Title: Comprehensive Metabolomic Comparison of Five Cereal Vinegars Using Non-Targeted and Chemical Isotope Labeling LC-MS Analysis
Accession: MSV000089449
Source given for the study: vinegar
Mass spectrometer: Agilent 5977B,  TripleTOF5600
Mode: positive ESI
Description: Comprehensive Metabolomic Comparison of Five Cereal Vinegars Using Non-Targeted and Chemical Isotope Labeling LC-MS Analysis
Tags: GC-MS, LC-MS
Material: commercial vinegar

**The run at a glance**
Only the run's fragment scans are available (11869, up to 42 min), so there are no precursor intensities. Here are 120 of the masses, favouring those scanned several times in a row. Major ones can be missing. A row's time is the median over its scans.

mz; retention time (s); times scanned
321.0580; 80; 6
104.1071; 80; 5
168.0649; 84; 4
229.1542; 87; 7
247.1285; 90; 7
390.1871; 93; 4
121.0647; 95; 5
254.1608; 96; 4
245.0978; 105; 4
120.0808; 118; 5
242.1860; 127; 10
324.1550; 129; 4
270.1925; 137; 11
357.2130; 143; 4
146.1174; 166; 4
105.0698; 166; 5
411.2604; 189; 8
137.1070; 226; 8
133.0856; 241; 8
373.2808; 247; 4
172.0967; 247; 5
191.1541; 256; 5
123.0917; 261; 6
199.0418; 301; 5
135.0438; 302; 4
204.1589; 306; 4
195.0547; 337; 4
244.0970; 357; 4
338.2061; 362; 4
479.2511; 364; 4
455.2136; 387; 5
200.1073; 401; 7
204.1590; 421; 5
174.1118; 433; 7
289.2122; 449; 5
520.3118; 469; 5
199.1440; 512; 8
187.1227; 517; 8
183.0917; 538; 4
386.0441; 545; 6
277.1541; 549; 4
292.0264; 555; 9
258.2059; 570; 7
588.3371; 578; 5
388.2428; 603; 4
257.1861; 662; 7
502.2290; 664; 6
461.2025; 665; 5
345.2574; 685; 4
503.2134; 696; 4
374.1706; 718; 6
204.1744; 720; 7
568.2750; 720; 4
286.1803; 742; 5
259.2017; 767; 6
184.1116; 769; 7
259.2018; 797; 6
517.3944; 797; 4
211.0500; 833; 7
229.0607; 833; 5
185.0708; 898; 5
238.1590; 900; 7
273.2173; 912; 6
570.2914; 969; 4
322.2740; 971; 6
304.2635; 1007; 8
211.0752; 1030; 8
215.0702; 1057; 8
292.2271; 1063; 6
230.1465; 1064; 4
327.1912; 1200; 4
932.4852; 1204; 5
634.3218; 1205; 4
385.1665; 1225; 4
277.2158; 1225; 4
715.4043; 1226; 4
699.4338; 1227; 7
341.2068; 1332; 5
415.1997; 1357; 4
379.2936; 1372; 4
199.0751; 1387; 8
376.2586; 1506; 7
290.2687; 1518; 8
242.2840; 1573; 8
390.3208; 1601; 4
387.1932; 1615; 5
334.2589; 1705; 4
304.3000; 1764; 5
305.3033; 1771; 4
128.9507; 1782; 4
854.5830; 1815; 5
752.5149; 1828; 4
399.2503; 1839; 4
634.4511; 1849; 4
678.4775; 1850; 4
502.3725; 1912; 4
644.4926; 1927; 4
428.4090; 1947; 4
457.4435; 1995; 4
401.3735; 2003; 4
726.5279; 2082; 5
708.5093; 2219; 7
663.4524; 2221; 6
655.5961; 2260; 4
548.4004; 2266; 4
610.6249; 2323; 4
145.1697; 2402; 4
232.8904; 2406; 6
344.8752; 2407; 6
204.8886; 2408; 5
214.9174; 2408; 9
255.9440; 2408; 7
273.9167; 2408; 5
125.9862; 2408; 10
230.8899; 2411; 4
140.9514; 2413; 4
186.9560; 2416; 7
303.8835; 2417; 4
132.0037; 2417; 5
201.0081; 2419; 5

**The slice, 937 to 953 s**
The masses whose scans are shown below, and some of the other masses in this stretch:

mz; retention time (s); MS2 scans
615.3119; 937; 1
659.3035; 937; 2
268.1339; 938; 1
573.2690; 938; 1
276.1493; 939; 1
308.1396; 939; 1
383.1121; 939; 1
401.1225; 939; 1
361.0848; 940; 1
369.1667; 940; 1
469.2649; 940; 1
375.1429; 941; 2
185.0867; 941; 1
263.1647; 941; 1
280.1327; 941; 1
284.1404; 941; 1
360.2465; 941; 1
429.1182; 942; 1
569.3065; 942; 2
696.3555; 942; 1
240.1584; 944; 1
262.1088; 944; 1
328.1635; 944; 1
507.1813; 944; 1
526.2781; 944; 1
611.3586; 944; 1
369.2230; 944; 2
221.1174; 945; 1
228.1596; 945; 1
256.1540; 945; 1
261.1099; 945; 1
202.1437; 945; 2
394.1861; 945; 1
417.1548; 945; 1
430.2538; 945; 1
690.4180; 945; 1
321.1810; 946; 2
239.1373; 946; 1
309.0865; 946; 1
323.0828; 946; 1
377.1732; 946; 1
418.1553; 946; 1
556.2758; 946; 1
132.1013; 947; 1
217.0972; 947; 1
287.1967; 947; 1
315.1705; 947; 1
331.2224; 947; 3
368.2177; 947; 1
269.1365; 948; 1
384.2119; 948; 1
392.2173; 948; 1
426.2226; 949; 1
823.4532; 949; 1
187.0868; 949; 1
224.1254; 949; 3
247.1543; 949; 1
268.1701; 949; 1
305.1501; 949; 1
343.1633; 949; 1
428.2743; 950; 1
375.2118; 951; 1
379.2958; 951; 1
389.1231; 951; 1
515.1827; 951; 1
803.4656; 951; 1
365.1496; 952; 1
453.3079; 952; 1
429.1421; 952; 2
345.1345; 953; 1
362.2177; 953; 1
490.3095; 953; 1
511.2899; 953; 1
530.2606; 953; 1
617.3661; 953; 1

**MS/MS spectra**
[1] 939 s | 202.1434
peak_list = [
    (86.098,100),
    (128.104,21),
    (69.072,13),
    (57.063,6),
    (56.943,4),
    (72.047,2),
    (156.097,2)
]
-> Best ion formula, uncertain: C10H20NO3+. This scan alone may not settle the call. Some main peaks are unassigned, so the spectrum may be mixed.

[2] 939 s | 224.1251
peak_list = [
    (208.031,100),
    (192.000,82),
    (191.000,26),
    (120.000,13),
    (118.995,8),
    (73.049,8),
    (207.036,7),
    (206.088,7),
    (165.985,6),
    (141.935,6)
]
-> Best ion formula, uncertain: C10H19NNaO3+. This ion alone may not settle the call. Some main peaks are unassigned, so the spectrum may be mixed.

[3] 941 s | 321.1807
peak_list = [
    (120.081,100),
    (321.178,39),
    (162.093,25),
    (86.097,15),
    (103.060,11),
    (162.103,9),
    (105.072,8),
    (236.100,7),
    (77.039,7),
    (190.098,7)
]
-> Likely formula C17H24N2O4 ([M+H]+, ion C17H25N2O4+). Estimated probability 0.87. Class: Carboxylic acids and derivatives. This scan alone may not settle the call.
Structure candidates for C17H24N2O4 [M+H]+, most likely first: CC(=O)NC(CC(C)C)C(=O)NC(Cc1ccccc1)C(=O)O: 0.16; CCC(C)C(NC(C)=O)C(=O)NC(Cc1ccccc1)C(=O)O (in silico): 0.13; other: 0.71
Fragment ions: 321.178 = precursor; 120.081 = C8H10N+; 86.097 = C5H12N+; 77.039 = C6H5+

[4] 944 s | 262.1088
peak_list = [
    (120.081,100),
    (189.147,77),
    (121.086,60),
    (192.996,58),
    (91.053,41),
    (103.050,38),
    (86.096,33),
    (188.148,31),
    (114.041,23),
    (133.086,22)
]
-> Low-mass fragments fit 121.086 C5H13O3+, 120.081 C8H10N+, 86.096 C5H12N+. Often a marker: 120.081 (phenylalanine immonium), 86.096 (leucine or isoleucine immonium); isomers are possible.

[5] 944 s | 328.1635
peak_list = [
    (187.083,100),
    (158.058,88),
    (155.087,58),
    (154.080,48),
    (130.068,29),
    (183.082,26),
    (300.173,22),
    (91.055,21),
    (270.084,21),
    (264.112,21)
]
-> Low-mass fragments fit 155.087 C12H11+, 91.055 C7H7+. Often a marker: 91.055 (benzyl or tropylium); isomers are possible.

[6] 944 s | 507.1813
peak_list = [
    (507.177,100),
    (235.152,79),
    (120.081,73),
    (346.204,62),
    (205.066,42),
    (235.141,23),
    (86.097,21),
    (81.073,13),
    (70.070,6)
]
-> Low-mass fragments fit 120.081 C8H10N+, 86.097 C5H12N+. Often a marker: 120.081 (phenylalanine immonium), 86.097 (leucine or isoleucine immonium); isomers are possible.

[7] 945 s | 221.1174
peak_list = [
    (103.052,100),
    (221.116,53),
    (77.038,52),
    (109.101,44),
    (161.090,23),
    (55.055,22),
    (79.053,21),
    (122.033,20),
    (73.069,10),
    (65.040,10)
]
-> Ion formula C13H17O3+; adduct and structure open.

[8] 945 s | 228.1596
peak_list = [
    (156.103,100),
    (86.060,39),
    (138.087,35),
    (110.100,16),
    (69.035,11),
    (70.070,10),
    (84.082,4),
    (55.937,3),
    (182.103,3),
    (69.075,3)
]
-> Low-mass fragments fit 156.103 C8H14NO2+, 86.060 C4H8NO+.

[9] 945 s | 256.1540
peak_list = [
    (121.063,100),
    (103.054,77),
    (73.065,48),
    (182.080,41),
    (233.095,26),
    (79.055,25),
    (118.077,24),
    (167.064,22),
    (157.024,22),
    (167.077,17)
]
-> Low-mass fragments fit 79.055 C6H7+.

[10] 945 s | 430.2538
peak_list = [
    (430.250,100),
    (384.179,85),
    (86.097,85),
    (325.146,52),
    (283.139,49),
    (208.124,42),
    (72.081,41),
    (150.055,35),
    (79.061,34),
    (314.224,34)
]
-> Low-mass fragments fit 86.097 C5H12N+, 72.081 C4H10N+. Often a marker: 86.097 (leucine or isoleucine immonium); isomers are possible.

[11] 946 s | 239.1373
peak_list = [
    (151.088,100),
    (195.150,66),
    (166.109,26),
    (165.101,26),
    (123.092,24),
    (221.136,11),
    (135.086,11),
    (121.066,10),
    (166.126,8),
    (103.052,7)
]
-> Best ion formula, uncertain: C12H19N2O3+. This scan alone may not settle the call.

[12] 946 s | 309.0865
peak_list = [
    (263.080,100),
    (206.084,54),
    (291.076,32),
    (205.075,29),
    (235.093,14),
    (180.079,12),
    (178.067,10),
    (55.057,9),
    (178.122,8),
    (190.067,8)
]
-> Likely formula C17H12N2O4 ([M+H]+, ion C17H13N2O4+). Estimated probability 0.82.
Structure candidates for C17H12N2O4 [M+H]+, most likely first: Flazin, O=C(O)c1cc2c([nH]c3ccccc32)c(-c2ccc(CO)o2)n1: 0.40; Chaetominedione, O=c1[nH]c(O)c2cc3ccccc3nc2c1-c1ccc(CO)o1: 0.20; O=C(O)CN1C(=O)c2ccccc2N2C(=O)c3ccccc3C12: 0.08; O=C1OCC2=C1C(c1ccccn1)c1cc3c(cc1N2)OCO3: 0.03; other: 0.29
Fragment ions: 291.076 = C17H11N2O3+ (H2O lost); 263.080 = C16H11N2O2+ (CH2O2 lost); 205.075 = C14H9N2+ (C3H4O4 lost); 190.067 = C14H8N+ (C3H5NO4 lost)

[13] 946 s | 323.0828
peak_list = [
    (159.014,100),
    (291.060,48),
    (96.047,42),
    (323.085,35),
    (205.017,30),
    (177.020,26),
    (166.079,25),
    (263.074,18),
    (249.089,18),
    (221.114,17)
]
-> No confident match or formula.

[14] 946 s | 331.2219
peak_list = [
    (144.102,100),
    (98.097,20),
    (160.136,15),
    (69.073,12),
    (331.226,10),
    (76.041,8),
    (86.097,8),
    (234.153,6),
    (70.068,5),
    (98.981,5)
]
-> Best ion formula, uncertain: C16H31N2O5+. Estimated probability 0.69. Class: Carboxylic acids and derivatives.
Fragment ions: 331.226 = precursor; 144.102 = C7H14NO2+ (C9H17NO3 lost); 98.097 = C6H12N+; 86.097 = C5H12N+; 76.041 = C2H6NO2+

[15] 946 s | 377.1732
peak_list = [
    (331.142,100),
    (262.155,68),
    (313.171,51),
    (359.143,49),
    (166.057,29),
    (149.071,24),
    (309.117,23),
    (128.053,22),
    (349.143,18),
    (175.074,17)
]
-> Precursor loses C2H4 to 349.143.

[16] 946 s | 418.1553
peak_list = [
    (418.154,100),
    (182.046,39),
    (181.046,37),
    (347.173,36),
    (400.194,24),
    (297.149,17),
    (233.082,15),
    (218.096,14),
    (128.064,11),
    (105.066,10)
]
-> Unassigned.

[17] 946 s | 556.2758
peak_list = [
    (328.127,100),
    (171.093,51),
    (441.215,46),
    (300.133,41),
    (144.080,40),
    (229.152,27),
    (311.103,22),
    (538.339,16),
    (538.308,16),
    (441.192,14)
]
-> Likely formula C28H37N5O7 ([M+H]+, ion C28H38N5O7+). Estimated probability 0.92.
Fragment ions: 441.215 = C23H29N4O5+ (C5H9NO2 lost); 311.103 = C17H15N2O4+; 300.133 = C16H18N3O3+; 171.093 = C11H11N2+; 144.080 = C10H10N+

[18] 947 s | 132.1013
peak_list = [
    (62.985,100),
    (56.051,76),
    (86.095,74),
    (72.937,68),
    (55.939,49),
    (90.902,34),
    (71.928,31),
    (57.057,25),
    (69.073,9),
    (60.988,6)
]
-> Ion formula C6H14NO2+; adduct and structure open. Some main peaks are unassigned, so the spectrum may be mixed.

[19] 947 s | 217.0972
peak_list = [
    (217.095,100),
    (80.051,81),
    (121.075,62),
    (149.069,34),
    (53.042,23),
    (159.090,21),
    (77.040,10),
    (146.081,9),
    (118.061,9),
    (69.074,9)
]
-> Low-mass fragments fit 77.040 C6H5+.

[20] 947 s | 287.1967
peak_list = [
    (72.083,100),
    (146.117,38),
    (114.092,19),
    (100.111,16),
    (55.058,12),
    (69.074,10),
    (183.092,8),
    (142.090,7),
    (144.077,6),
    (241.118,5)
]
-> Low-mass fragments fit 114.092 C6H12NO+, 100.111 C6H14N+.

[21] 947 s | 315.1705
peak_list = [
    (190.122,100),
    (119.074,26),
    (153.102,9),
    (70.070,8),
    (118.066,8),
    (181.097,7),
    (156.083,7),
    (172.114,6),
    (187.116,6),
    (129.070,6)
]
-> Low-mass fragments fit 129.070 C10H9+, 118.066 C8H8N+.

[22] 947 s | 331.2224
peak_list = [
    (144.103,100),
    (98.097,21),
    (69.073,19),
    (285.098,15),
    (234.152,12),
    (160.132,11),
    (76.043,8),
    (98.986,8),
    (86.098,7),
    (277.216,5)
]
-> Low-mass fragments fit 144.103 C7H14NO2+, 98.097 C6H12N+. Ranked ion formulas (unconfirmed): C16H31N2O5+ 0.11.

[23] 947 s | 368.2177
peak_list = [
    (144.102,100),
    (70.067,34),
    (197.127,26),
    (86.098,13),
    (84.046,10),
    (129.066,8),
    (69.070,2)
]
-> Likely formula C18H29N3O5 ([M+H]+, ion C18H30N3O5+). Estimated probability 0.91. Class: Carboxylic acids and derivatives.
Structure candidates for C18H29N3O5 [M+H]+, most likely first: CCOC(=O)C1CCCN1C(=O)C(NC(=O)C1CCC(=O)N1)C(C)CC (in silico): 0.10; other: 0.90
Fragment ions: 144.102 = C7H14NO2+; 129.066 = C5H9N2O2+; 84.046 = C4H6NO+

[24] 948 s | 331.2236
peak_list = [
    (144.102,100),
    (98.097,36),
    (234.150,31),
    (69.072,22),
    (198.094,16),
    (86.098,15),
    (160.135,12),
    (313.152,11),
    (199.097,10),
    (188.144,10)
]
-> Best ion formula, uncertain: C16H31N2O5+. Estimated probability 0.69. Class: Carboxylic acids and derivatives.
Fragment ions: 234.150 = C14H20NO2+; 199.097 = C10H15O4+ (C6H16N2O lost); 188.144 = C13H18N+; 144.102 = C7H14NO2+ (C9H17NO3 lost); 98.097 = C6H12N+

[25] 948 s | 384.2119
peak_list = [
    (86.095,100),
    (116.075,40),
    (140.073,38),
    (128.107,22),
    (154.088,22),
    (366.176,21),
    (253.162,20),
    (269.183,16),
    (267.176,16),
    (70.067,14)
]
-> Low-mass fragments fit 86.095 C5H12N+. Often a marker: 86.095 (leucine or isoleucine immonium); isomers are possible.

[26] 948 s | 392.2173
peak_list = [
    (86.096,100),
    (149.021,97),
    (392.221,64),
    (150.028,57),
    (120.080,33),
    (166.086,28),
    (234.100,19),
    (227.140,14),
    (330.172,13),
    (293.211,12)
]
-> Likely formula C20H29N3O5 ([M+H]+, ion C20H30N3O5+). Estimated probability 0.95. Class: Polypeptides.
Structure candidates for C20H29N3O5 [M+H]+, most likely first: CC(=O)NC(C)C(=O)NC(CC(C)C)C(=O)NC(Cc1ccccc1)C(=O)O (in silico): 0.16; other: 0.84
Fragment ions: 392.221 = precursor; 330.172 = C19H24NO4+ (CH6N2O lost); 293.211 = C18H29O3+ (C2HN3O2 lost); 227.140 = C11H19N2O3+ (C9H11NO2 lost); 166.086 = C9H12NO2+; 120.080 = C8H10N+; 86.096 = C5H12N+

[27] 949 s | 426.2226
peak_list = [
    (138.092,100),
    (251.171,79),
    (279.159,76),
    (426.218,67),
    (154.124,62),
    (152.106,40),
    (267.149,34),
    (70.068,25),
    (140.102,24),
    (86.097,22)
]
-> Low-mass fragments fit 154.124 C9H16NO+, 86.097 C5H12N+. Often a marker: 86.097 (leucine or isoleucine immonium); isomers are possible.

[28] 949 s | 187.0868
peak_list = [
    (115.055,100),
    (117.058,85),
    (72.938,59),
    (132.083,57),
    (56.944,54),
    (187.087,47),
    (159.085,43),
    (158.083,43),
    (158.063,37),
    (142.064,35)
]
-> Best ion formula, uncertain: C11H11N2O+. This spectrum alone may not be enough to confirm it.

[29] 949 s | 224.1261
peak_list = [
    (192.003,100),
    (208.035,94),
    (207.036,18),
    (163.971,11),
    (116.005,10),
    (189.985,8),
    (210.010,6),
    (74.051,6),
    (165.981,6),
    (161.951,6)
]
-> Ion formula C10H19NNaO3+; adduct and structure open. This ion alone may not settle the call. Some main peaks are unassigned, so the spectrum may be mixed.

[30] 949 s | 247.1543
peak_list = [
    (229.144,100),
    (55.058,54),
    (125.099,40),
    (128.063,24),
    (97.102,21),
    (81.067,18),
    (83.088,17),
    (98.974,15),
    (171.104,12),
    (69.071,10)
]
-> Precursor loses H2O to 229.144. Low-mass fragments fit 97.102 C7H13+, 69.071 C5H9+.

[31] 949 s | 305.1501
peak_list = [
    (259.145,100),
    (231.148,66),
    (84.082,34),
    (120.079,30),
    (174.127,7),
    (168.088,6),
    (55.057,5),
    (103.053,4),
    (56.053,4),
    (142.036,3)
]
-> Likely formula C16H20N2O4 ([M+H]+, ion C16H21N2O4+). Estimated probability 0.90.
Fragment ions: 259.145 = C15H19N2O2+ (CH2O2 lost); 231.148 = C14H19N2O+ (C2H2O3 lost); 174.127 = C12H16N+ (C4H5NO4 lost); 103.053 = C8H7+

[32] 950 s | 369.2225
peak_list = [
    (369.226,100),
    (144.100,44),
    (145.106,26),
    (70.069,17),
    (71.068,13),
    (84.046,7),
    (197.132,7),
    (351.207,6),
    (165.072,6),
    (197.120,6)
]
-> Best ion formula, uncertain: C18H30N3O5+. The selected precursor is its M+1 isotope peak.

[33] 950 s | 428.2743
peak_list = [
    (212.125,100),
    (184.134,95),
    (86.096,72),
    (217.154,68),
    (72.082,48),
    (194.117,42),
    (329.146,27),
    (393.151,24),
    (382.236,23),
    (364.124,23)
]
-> Best ion formula, uncertain: C21H38N3O6+. Estimated probability 0.68.
Structure candidates for C21H34N2O6 [M+NH4]+, most likely first: CC(C)CC1OC(=O)C(C(C)C)OC(=O)C(C(C)C)NC(=O)C2CCCN2C1=O (in silico): 0.08; CC(C)CC1OC(=O)C(C(C)C)NC(=O)C(C(C)C)OC(=O)C2CCCN2C1=O (in silico): 0.03; other: 0.89
Fragment ions: 382.236 = C19H32N3O5+ (C2H6O lost); 217.154 = C10H21N2O3+; 212.125 = C6H18N3O5+; 194.117 = C11H16NO2+; 184.134 = C10H18NO2+; 86.096 = C5H12N+

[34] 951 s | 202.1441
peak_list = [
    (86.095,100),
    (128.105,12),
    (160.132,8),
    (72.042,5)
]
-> Best ion formula, uncertain: C10H20NO3+. This scan alone may not settle the call.

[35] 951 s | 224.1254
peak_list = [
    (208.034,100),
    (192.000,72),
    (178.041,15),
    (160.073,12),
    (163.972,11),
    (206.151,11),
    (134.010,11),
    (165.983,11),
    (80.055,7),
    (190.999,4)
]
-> Ion formula C10H19NNaO3+; adduct and structure open. This ion alone may not settle the call. Some main peaks are unassigned, so the spectrum may be mixed.

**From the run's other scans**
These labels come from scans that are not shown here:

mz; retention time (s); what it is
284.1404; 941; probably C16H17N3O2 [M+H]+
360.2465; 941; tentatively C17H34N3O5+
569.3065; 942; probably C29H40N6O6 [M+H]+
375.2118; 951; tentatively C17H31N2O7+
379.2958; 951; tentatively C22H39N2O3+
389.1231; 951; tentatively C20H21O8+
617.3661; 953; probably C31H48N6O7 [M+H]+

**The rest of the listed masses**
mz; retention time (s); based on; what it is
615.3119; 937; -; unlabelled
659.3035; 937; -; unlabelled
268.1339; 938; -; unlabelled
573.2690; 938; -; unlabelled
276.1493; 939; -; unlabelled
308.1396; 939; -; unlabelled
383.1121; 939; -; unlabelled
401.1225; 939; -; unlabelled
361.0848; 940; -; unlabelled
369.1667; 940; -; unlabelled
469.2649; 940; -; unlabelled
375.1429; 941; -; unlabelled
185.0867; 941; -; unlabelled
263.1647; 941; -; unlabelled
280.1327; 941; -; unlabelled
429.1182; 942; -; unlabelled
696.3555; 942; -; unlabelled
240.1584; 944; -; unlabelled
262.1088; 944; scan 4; unlabelled
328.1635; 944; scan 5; unlabelled
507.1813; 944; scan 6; unlabelled
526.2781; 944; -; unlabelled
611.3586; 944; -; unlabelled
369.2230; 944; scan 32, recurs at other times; perhaps an isotope peak of C18H30N3O5+ (perhaps background, or a peak's tail)
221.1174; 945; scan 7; probably C13H17O3+
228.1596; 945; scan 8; unlabelled
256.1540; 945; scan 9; unlabelled
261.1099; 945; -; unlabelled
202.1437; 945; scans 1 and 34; tentatively C10H20NO3+ (the spectrum may be mixed)
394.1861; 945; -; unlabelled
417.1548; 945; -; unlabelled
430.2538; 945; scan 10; unlabelled
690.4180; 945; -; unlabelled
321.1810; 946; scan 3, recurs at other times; probably C17H24N2O4 [M+H]+ (perhaps background, or a peak's tail)
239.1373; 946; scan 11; tentatively C12H19N2O3+
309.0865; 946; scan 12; probably C17H12N2O4 [M+H]+
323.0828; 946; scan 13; unlabelled
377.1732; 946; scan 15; unlabelled
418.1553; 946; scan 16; unlabelled
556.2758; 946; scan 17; probably C28H37N5O7 [M+H]+
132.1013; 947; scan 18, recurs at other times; probably C6H14NO2+ (the spectrum may be mixed) (perhaps background, or a peak's tail)
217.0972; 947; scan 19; unlabelled
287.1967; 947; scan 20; unlabelled
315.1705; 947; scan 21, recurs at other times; unlabelled (perhaps background, or a peak's tail)
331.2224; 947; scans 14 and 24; tentatively C16H31N2O5+
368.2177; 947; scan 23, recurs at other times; probably C18H29N3O5 [M+H]+ (perhaps background, or a peak's tail)
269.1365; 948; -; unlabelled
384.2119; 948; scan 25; unlabelled
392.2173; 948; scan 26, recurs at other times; probably C20H29N3O5 [M+H]+ (perhaps background, or a peak's tail)
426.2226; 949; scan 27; unlabelled
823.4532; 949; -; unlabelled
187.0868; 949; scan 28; tentatively C11H11N2O+
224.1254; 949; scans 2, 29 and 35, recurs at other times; tentatively C10H19NNaO3+ (the spectrum may be mixed) (perhaps background, or a peak's tail)
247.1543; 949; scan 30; unlabelled
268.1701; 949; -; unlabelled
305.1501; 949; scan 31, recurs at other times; probably C16H20N2O4 [M+H]+ (perhaps background, or a peak's tail)
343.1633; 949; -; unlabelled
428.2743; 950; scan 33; tentatively C21H38N3O6+
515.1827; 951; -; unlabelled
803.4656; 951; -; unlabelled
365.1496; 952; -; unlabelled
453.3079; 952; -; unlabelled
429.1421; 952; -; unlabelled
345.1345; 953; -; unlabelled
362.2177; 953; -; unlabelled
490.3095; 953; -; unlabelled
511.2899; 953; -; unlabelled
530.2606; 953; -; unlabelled